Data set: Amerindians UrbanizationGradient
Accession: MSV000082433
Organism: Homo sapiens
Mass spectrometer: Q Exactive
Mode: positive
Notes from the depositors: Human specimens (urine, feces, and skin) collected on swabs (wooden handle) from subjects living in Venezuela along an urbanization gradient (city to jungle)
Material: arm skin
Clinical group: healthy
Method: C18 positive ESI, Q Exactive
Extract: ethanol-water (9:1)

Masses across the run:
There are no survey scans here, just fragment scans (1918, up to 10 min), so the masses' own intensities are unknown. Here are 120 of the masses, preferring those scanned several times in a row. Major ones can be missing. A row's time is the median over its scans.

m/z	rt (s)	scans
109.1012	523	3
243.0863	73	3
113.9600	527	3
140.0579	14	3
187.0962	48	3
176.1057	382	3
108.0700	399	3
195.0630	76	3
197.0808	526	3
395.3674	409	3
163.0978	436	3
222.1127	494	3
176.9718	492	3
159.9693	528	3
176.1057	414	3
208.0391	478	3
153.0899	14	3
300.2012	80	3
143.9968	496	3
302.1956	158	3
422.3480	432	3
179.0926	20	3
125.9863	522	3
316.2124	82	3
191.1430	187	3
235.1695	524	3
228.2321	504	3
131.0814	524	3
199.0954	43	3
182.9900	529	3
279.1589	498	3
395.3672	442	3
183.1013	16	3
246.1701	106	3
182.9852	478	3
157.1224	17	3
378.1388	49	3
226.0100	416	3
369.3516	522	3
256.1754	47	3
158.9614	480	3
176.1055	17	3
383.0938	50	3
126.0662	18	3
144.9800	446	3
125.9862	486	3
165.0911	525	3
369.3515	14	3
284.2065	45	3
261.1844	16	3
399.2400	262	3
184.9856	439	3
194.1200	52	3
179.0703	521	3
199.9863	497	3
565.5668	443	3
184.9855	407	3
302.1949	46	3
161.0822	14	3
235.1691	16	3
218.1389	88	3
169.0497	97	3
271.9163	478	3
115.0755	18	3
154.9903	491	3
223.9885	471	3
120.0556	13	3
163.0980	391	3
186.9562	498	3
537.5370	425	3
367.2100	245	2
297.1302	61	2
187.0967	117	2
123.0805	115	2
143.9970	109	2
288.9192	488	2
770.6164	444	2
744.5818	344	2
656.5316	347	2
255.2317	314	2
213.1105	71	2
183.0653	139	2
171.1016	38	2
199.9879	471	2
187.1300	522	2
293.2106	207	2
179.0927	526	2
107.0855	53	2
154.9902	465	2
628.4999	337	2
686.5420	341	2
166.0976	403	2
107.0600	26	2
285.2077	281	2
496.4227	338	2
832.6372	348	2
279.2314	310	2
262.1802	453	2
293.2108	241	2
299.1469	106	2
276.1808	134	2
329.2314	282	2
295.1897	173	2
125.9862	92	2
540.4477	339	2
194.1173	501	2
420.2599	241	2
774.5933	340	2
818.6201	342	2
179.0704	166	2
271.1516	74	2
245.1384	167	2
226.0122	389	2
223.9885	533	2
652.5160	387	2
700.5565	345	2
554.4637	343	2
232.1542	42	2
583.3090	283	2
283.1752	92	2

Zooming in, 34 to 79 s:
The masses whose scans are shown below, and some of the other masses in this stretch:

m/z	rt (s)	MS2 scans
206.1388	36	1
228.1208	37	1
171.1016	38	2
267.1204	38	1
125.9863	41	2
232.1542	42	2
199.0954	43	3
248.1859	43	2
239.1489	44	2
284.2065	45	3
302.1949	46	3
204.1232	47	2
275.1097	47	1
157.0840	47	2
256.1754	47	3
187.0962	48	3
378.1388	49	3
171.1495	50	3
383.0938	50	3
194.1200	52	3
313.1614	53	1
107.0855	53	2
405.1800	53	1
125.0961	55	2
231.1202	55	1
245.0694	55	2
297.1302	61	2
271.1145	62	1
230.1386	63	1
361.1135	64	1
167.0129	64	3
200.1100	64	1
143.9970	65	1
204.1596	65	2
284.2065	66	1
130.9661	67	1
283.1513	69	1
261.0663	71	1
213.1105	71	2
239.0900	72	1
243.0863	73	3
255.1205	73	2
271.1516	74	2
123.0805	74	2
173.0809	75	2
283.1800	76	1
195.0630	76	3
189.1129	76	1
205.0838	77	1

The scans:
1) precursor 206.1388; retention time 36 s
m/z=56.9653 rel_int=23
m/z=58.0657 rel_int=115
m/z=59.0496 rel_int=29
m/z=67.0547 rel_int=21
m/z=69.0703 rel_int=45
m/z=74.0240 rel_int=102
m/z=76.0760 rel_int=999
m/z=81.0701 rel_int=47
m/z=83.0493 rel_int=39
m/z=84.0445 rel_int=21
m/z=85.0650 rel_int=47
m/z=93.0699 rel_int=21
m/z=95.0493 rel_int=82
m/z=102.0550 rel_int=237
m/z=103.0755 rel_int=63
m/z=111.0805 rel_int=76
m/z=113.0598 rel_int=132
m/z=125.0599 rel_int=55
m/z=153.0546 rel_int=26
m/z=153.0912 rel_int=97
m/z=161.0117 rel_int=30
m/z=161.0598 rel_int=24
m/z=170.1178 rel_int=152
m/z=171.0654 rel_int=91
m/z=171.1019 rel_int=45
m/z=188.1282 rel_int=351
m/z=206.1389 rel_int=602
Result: The ion is C9H20NO4+. Confidence 1.00. Class: Fatty Acyls.
Peak formulas, by exact mass: m/z 58.0657 C3H8N+; m/z 69.0703 C5H9+; m/z 74.0240 C2H4NO2+; m/z 76.0760 C3H10NO+; m/z 81.0701 C6H9+; m/z 85.0650 C5H9O+; m/z 95.0493 C6H7O+; m/z 102.0550 C4H8NO2+; m/z 103.0755 C5H11O2+; m/z 111.0805 C7H11O+; m/z 113.0598 C6H9O2+; m/z 125.0599 C7H9O2+; m/z 153.0912 C9H13O2+ (2 H2O + NH3 lost); m/z 170.1178 C9H16NO2+ (2 H2O lost); m/z 171.1019 C9H15O3+ (H2O + NH3 lost); m/z 188.1282 C9H18NO3+ (H2O lost); m/z 206.1389 C9H20NO4+ precursor

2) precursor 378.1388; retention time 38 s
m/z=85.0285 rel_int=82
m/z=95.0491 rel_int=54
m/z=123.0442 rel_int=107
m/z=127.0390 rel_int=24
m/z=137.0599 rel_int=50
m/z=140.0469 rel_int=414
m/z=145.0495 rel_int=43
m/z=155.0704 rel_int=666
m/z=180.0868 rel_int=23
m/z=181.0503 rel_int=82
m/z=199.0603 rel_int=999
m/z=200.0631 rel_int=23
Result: [M+NH4]+ of C15H20O10: Glucosyringic acid, COc1cc(C(=O)O)cc(OC)c1OC1OC(CO)C(O)C(O)C1O, or an isomer much like it. Confidence 0.94. Class: Tannins.
Peak formulas, by exact mass: m/z 85.0285 C4H5O2+; m/z 95.0491 C6H7O+; m/z 123.0442 C7H7O2+; m/z 137.0599 C8H9O2+; m/z 140.0469 C7H8O3+•; m/z 145.0495 C6H9O4+; m/z 155.0704 C8H11O3+; m/z 181.0503 C9H9O4+; m/z 199.0603 C9H11O5+
Structure candidates for C15H20O10 [M+NH4]+, most likely first: Glucosyringic acid, COc1cc(C(=O)O)cc(OC)c1OC1OC(CO)C(O)C(O)C1O: 40%; Benzoic acid + 1O, 2MeO, O-Hex, COc1cc(C(=O)OC2OC(CO)C(O)C(O)C2O)cc(OC)c1O: 12%; other: 48%

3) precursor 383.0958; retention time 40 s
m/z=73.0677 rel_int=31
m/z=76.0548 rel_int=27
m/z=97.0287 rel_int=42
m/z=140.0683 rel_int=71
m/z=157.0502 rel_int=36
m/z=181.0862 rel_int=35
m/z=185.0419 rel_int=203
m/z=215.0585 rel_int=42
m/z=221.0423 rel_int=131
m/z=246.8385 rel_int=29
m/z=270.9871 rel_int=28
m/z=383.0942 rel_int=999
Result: Appears at about the same time as scan 2, and the two masses fit one molecule, C15H20O10, as [M+NH4]+ there and [M+Na]+ here. That would make the ion C15H20NaO10+.
Peak formulas, by exact mass: m/z 97.0287 C5H5O2+; m/z 157.0502 C7H9O4+; m/z 181.0862 C10H13O3+; m/z 185.0419 C6H10NaO5+; m/z 221.0423 C9H10NaO5+; m/z 383.0942 C15H20NaO10+ precursor
Structure candidates for C15H20O10 [M+Na]+, most likely first: Glucosyringic acid, COc1cc(C(=O)O)cc(OC)c1OC1OC(CO)C(O)C(O)C1O: 8%; Benzoic acid + 1O, 2MeO, O-Hex, COc1cc(C(=O)OC2OC(CO)C(O)C(O)C2O)cc(OC)c1O: 4%; COc1cc(C(=O)OC2OC(CO)C(O)C(O)C2O)cc(O)c1OC: 3%; other: 85%

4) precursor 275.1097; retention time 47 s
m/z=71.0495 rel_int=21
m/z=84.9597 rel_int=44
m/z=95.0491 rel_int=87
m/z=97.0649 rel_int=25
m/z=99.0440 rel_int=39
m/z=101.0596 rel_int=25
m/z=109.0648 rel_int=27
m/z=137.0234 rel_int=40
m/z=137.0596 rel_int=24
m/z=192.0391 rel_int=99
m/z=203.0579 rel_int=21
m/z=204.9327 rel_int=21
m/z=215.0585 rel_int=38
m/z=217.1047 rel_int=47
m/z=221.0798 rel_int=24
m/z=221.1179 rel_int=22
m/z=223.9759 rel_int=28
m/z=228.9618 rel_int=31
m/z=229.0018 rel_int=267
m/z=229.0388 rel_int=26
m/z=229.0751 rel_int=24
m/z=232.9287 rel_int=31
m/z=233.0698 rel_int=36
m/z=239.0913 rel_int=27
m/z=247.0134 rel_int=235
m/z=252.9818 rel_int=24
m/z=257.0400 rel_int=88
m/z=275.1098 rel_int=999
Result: Fragments with one fitting formula: 97.0649 C6H9O+, 71.0495 C4H7O+.

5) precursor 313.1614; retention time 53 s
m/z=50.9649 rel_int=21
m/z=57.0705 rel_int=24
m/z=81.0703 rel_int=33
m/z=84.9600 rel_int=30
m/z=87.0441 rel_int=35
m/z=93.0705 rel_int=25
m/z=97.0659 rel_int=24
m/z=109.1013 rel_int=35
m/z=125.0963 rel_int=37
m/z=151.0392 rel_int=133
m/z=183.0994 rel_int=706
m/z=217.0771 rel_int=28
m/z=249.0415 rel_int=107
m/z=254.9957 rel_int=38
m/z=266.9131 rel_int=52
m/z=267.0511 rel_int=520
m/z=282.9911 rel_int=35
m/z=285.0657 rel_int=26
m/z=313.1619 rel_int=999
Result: Likely formula C14H26O6 ([M+Na]+, ion C14H26NaO6+). Confidence 0.95.
Peak formulas, by exact mass: m/z 81.0703 C6H9+; m/z 87.0441 C4H7O2+; m/z 109.1013 C8H13+; m/z 151.0392 C8H7O3+; m/z 183.0994 C8H16NaO3+; m/z 313.1619 C14H26NaO6+ precursor
Structure candidates for C14H26O6 [M+Na]+, most likely first: ascr#14, CC(CCCCCC(=O)O)OC1OC(C)C(O)CC1O: 6%; oscr#14, CC1OC(OCCCCCCCC(=O)O)C(O)CC1O: 5%; other: 89%

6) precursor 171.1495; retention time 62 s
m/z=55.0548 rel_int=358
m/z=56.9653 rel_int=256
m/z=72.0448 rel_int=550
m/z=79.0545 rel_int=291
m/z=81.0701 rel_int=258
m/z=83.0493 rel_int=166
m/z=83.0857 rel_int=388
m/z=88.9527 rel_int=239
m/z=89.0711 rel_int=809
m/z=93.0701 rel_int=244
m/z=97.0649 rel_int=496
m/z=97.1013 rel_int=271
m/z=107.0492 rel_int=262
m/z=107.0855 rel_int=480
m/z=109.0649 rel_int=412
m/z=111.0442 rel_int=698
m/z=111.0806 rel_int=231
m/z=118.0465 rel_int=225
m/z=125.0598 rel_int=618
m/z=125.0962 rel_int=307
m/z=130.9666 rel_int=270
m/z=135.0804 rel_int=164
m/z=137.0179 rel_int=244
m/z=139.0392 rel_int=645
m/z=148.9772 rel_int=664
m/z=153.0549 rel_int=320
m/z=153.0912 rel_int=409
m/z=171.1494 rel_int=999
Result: Best ion formula, uncertain: C9H19N2O+.

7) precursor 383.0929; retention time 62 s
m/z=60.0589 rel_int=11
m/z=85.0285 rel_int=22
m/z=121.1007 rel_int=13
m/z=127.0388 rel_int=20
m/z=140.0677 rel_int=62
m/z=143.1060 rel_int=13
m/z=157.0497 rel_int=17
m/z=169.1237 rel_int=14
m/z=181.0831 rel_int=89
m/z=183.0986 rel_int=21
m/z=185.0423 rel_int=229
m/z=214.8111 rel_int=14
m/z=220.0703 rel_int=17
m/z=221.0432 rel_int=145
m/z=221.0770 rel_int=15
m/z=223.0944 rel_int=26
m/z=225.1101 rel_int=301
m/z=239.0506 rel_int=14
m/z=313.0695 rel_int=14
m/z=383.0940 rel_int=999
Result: This mass peaks at the same time as that of scan 2, and together they fit one molecule, C15H20O10, as [M+NH4]+ there and [M+Na]+ here. The ion is then C15H20NaO10+.
Peak formulas, by exact mass: m/z 85.0285 C4H5O2+; m/z 127.0388 C6H7O3+; m/z 143.1060 C8H15O2+; m/z 157.0497 C7H9O4+; m/z 181.0831 C8H14NaO3+; m/z 183.0986 C8H16NaO3+; m/z 185.0423 C6H10NaO5+; m/z 221.0432 C9H10NaO5+; m/z 223.0944 C10H16NaO4+; m/z 383.0940 C15H20NaO10+ precursor

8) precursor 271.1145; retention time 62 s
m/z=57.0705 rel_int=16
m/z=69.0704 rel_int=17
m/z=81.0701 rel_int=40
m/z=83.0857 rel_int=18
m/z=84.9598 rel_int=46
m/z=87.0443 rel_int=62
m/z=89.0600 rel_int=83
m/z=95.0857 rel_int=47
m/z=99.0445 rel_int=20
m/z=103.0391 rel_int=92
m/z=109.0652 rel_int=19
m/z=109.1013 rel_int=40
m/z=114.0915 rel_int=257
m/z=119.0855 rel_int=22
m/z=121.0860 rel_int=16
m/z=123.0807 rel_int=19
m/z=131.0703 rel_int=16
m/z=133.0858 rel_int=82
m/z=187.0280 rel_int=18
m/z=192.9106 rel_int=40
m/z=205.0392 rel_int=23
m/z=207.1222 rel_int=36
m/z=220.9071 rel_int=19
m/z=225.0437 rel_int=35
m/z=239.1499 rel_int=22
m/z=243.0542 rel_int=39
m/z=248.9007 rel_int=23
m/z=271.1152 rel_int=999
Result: Best ion formula, uncertain: C11H20NaO6+. Confidence 0.77.
Peak formulas, by exact mass: m/z 57.0705 C4H9+; m/z 69.0704 C5H9+; m/z 81.0701 C6H9+; m/z 83.0857 C6H11+; m/z 87.0443 C4H7O2+; m/z 89.0600 C4H9O2+; m/z 95.0857 C7H11+; m/z 99.0445 C5H7O2+; m/z 103.0391 C4H7O3+; m/z 109.0652 C7H9O+; m/z 109.1013 C8H13+; m/z 119.0855 C9H11+; m/z 131.0703 C6H11O3+; m/z 133.0858 C6H13O3+; m/z 207.1222 C9H19O5+ (C2HNaO lost); m/z 271.1152 C11H20NaO6+ precursor

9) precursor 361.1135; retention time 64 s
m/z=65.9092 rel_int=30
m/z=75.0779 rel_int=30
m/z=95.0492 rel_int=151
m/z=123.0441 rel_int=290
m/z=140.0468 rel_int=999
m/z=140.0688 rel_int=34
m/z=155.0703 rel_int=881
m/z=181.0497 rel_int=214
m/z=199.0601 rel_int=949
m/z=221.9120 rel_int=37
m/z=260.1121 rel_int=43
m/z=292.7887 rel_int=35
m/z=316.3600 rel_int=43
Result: Likely formula C15H20O10 ([M+H]+, ion C15H21O10+). Confidence 0.99.
Peak formulas, by exact mass: m/z 95.0492 C6H7O+; m/z 123.0441 C7H7O2+; m/z 140.0468 C7H8O3+•; m/z 155.0703 C8H11O3+; m/z 181.0497 C9H9O4+; m/z 199.0601 C9H11O5+
Structure candidates for C15H20O10 [M+H]+, most likely first: Benzoic acid + 1O, 2MeO, O-Hex, COc1cc(C(=O)OC2OC(CO)C(O)C(O)C2O)cc(OC)c1O: 29%; Glucosyringic acid, COc1cc(C(=O)O)cc(OC)c1OC1OC(CO)C(O)C(O)C1O: 13%; other: 58%

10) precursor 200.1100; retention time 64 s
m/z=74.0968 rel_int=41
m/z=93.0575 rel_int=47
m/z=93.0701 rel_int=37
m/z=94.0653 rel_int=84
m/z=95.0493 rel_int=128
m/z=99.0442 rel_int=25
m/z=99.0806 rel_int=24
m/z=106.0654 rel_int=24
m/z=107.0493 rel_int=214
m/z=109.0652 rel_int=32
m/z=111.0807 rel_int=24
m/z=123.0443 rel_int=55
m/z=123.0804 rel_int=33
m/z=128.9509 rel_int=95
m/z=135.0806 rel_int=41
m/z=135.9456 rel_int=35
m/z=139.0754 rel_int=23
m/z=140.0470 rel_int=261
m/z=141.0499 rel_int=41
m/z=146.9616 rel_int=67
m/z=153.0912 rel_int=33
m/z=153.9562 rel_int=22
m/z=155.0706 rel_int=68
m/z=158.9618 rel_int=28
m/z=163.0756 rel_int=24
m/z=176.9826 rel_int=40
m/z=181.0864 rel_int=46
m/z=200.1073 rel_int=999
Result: Likely formula C13H13NO ([M+H]+, ion C13H14NO+).

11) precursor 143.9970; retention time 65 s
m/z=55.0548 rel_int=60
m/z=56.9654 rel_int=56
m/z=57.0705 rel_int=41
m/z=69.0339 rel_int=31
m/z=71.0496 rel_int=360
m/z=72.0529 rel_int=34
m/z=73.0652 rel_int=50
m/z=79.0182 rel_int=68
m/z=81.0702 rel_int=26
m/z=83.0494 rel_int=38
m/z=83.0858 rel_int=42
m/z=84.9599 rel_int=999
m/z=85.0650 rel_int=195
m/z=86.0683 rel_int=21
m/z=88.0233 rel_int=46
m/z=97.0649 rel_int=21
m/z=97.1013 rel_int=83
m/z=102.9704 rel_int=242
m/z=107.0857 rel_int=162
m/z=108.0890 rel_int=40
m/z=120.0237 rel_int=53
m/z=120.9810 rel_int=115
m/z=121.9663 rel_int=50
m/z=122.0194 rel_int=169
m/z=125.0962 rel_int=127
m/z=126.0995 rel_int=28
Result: Probably not a sample metabolite as such: calcium adduct ion, CaC3H6NO3+. Confidence 0.54.

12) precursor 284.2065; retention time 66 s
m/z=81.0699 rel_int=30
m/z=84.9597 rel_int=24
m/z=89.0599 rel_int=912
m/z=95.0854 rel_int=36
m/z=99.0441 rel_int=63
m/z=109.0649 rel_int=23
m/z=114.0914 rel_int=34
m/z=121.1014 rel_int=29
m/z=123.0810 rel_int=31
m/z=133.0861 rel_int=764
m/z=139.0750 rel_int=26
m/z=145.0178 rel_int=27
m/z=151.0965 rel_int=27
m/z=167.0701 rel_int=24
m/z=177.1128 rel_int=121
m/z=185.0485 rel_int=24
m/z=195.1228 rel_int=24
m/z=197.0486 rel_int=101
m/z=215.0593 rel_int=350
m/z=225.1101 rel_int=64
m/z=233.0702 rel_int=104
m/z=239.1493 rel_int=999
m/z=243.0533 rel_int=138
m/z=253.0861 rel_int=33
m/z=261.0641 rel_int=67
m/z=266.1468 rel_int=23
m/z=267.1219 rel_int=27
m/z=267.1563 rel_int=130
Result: Likely formula C12H26O6 ([M+NH4]+, ion C12H30NO6+). Confidence 0.86.
Peak formulas, by exact mass: m/z 89.0599 C4H9O2+; m/z 99.0441 C5H7O2+; m/z 133.0861 C6H13O3+; m/z 239.1493 C10H23O6+ (C2H7N lost)
Structure candidates for C12H26O6 [M+NH4]+, most likely first: 3,6,9,12,15-Pentaoxaheptadecan-1-ol, CCOCCOCCOCCOCCOCCO: 30%; other: 70%

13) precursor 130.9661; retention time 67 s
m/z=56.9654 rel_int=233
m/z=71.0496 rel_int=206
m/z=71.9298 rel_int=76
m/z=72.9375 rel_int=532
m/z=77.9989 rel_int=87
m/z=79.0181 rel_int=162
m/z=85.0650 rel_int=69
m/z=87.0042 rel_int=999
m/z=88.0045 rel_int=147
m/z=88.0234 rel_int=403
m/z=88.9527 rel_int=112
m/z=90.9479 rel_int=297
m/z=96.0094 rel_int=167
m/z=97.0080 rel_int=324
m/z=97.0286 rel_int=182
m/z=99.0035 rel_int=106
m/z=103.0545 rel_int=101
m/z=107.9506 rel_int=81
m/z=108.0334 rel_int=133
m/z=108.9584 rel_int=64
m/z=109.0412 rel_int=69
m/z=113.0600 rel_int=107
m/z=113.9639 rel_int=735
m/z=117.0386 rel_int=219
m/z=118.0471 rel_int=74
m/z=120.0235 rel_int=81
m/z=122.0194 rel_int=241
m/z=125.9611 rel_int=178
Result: Probably not a sample metabolite as such: iron adduct ion, FeC2H5NO2+. Confidence 0.97.

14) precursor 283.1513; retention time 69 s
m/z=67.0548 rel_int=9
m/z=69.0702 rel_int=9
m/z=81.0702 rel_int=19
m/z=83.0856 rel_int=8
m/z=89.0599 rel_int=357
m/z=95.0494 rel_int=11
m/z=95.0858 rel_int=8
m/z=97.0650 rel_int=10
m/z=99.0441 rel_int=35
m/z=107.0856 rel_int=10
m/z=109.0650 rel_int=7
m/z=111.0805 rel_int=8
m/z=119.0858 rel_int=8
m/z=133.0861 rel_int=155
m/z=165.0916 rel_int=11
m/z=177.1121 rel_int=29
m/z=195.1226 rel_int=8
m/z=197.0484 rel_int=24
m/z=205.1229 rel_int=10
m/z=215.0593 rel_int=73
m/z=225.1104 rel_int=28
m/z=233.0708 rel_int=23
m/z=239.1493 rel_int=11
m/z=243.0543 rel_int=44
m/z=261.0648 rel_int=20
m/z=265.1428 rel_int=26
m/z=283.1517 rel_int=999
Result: Best ion formula, uncertain: C13H24NaO5+. Confidence 0.63.
Peak formulas, by exact mass: m/z 81.0702 C6H9+; m/z 89.0599 C4H9O2+; m/z 99.0441 C5H7O2+; m/z 133.0861 C6H13O3+; m/z 177.1121 C8H17O4+; m/z 225.1104 C10H18NaO4+ (C3H6O lost); m/z 283.1517 C13H24NaO5+ precursor

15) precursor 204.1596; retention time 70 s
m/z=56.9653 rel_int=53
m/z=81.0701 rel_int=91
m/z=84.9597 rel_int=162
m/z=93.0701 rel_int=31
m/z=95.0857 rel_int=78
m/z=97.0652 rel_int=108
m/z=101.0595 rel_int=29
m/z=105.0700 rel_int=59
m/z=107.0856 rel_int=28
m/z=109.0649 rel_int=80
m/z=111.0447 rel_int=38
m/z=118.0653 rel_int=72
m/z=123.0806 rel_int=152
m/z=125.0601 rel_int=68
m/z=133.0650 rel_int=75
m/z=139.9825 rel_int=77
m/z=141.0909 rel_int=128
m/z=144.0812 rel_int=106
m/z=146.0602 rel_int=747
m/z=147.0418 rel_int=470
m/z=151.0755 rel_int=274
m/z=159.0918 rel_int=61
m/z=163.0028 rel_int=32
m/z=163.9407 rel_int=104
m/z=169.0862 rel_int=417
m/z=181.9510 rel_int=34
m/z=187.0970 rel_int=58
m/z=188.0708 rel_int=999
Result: Best ion formula, uncertain: C10H22NO3+. A better scan would help confirm this. Some main peaks are unassigned, so the spectrum may be mixed.

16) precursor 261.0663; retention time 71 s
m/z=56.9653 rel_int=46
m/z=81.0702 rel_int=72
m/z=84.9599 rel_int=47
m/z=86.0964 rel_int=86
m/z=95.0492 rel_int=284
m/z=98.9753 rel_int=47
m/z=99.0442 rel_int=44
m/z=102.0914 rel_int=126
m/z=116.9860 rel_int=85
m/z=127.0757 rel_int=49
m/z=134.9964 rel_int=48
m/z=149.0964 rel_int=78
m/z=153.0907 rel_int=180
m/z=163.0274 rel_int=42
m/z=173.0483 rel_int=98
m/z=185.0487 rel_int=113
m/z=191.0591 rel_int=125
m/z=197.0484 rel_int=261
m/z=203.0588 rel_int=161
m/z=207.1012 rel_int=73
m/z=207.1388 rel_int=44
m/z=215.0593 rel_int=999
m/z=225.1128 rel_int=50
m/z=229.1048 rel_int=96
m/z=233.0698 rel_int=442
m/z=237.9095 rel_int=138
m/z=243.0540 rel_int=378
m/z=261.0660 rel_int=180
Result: Reads as metal adduct ion. Confidence 0.63.

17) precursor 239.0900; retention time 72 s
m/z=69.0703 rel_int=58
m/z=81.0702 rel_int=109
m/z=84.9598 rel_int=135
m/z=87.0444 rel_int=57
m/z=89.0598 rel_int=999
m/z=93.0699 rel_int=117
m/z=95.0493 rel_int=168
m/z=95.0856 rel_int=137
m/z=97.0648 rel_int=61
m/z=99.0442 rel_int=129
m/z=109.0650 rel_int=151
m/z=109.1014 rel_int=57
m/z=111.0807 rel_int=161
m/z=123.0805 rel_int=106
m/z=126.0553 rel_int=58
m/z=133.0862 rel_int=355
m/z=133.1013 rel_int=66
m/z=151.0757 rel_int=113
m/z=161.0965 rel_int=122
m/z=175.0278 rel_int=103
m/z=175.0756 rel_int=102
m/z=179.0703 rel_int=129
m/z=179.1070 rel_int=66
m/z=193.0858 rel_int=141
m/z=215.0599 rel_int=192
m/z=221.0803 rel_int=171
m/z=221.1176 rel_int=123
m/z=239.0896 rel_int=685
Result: Likely formula C10H16O5 ([M+Na]+, ion C10H16NaO5+). Confidence 0.87.
Peak formulas, by exact mass: m/z 69.0703 C5H9+; m/z 81.0702 C6H9+; m/z 87.0444 C4H7O2+; m/z 89.0598 C4H9O2+; m/z 93.0699 C7H9+; m/z 95.0493 C6H7O+; m/z 95.0856 C7H11+; m/z 97.0648 C6H9O+; m/z 99.0442 C5H7O2+; m/z 109.0650 C7H9O+; m/z 109.1014 C8H13+; m/z 111.0807 C7H11O+; m/z 133.0862 C6H13O3+; m/z 151.0757 C9H11O2+; m/z 179.0703 C10H11O3+; m/z 239.0896 C10H16NaO5+ precursor

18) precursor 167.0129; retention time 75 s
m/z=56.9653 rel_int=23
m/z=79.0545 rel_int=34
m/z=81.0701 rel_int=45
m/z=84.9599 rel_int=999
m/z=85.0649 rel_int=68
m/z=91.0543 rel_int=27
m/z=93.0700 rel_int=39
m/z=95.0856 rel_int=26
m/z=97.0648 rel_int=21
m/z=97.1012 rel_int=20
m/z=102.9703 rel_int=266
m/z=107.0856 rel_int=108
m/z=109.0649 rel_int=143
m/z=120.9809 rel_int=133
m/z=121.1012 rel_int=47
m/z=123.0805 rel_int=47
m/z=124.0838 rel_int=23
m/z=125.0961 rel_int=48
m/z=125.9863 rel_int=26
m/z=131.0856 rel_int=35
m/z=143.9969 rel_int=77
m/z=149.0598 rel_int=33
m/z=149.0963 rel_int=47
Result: Reads as inorganic or metal-containing ion. Confidence 0.80.

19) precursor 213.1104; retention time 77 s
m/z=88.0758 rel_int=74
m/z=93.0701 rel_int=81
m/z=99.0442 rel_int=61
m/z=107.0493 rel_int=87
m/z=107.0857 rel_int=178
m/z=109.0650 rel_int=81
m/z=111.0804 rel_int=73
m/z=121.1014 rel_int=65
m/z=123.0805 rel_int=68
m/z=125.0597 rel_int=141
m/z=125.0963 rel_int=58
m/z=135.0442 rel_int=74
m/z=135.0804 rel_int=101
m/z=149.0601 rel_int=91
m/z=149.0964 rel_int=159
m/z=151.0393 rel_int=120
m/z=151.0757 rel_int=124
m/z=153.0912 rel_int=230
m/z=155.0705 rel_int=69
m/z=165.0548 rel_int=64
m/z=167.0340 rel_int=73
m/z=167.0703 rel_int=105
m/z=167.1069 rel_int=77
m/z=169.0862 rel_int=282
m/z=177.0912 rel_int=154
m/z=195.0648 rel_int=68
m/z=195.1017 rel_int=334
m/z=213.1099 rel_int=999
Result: Best ion formula, uncertain: C9H18NaO4+. This spectrum alone may not be enough to confirm it.

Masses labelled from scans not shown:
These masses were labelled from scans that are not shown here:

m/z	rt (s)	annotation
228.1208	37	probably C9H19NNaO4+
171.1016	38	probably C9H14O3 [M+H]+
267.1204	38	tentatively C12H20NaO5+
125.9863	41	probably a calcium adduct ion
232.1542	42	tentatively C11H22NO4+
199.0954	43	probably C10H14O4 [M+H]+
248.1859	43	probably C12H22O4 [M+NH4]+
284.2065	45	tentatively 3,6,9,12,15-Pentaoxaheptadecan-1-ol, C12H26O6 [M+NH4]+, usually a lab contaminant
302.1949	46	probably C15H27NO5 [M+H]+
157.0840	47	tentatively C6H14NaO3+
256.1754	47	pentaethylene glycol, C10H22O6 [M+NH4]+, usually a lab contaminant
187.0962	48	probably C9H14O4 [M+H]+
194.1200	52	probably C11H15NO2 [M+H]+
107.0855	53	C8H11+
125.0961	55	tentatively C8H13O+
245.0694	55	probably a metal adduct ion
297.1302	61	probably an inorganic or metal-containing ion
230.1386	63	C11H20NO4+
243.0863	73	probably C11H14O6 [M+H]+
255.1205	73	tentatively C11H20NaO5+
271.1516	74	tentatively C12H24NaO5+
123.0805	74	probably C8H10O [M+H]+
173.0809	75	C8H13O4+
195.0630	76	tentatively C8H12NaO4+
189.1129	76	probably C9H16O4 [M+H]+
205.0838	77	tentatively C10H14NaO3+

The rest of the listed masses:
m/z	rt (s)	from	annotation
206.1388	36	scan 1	C9H20NO4+
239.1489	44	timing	probably [M+H]+ of the molecule that gives 256.1754 (pentaethylene glycol), usually a lab contaminant
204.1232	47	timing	probably [M+NH4]+ of the molecule that gives 187.0962 (C9H14O4)
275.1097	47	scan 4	not assigned
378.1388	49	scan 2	Glucosyringic acid or an isomer, C15H20O10 [M+NH4]+
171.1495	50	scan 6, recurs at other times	tentatively C9H19N2O+ (perhaps background, or a peak's tail)
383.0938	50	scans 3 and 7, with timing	probably [M+Na]+ of the molecule that gives 378.1388 (Glucosyringic acid or an isomer)
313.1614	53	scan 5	probably C14H26O6 [M+Na]+
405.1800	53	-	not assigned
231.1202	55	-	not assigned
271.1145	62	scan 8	tentatively C11H20NaO6+
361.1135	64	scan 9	probably C15H20O10 [M+H]+
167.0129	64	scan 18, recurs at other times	probably an inorganic or metal-containing ion (perhaps background, or a peak's tail)
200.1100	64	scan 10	probably C13H13NO [M+H]+
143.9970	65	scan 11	probably a calcium adduct ion
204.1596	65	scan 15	tentatively C10H22NO3+ (the spectrum may be mixed)
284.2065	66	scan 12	probably C12H26O6 [M+NH4]+
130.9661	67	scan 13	probably an iron adduct ion
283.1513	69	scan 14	tentatively C13H24NaO5+
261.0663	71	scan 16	probably a metal adduct ion
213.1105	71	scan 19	tentatively C9H18NaO4+
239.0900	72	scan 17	probably C10H16O5 [M+Na]+
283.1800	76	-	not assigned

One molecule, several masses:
- At 47 s, 2 masses probably come from one molecule, pentaethylene glycol (C10H22O6), usually a lab contaminant: 256.1754 [M+NH4]+ and 239.1489 [M+H]+.
- At 48 s, 2 masses probably come from one molecule, C9H14O4: 187.0962 [M+H]+ and 204.1232 [M+NH4]+.
- At 49 s, 2 masses probably come from one molecule, Glucosyringic acid or an isomer (C15H20O10): 378.1388 [M+NH4]+ and 383.0938 [M+Na]+.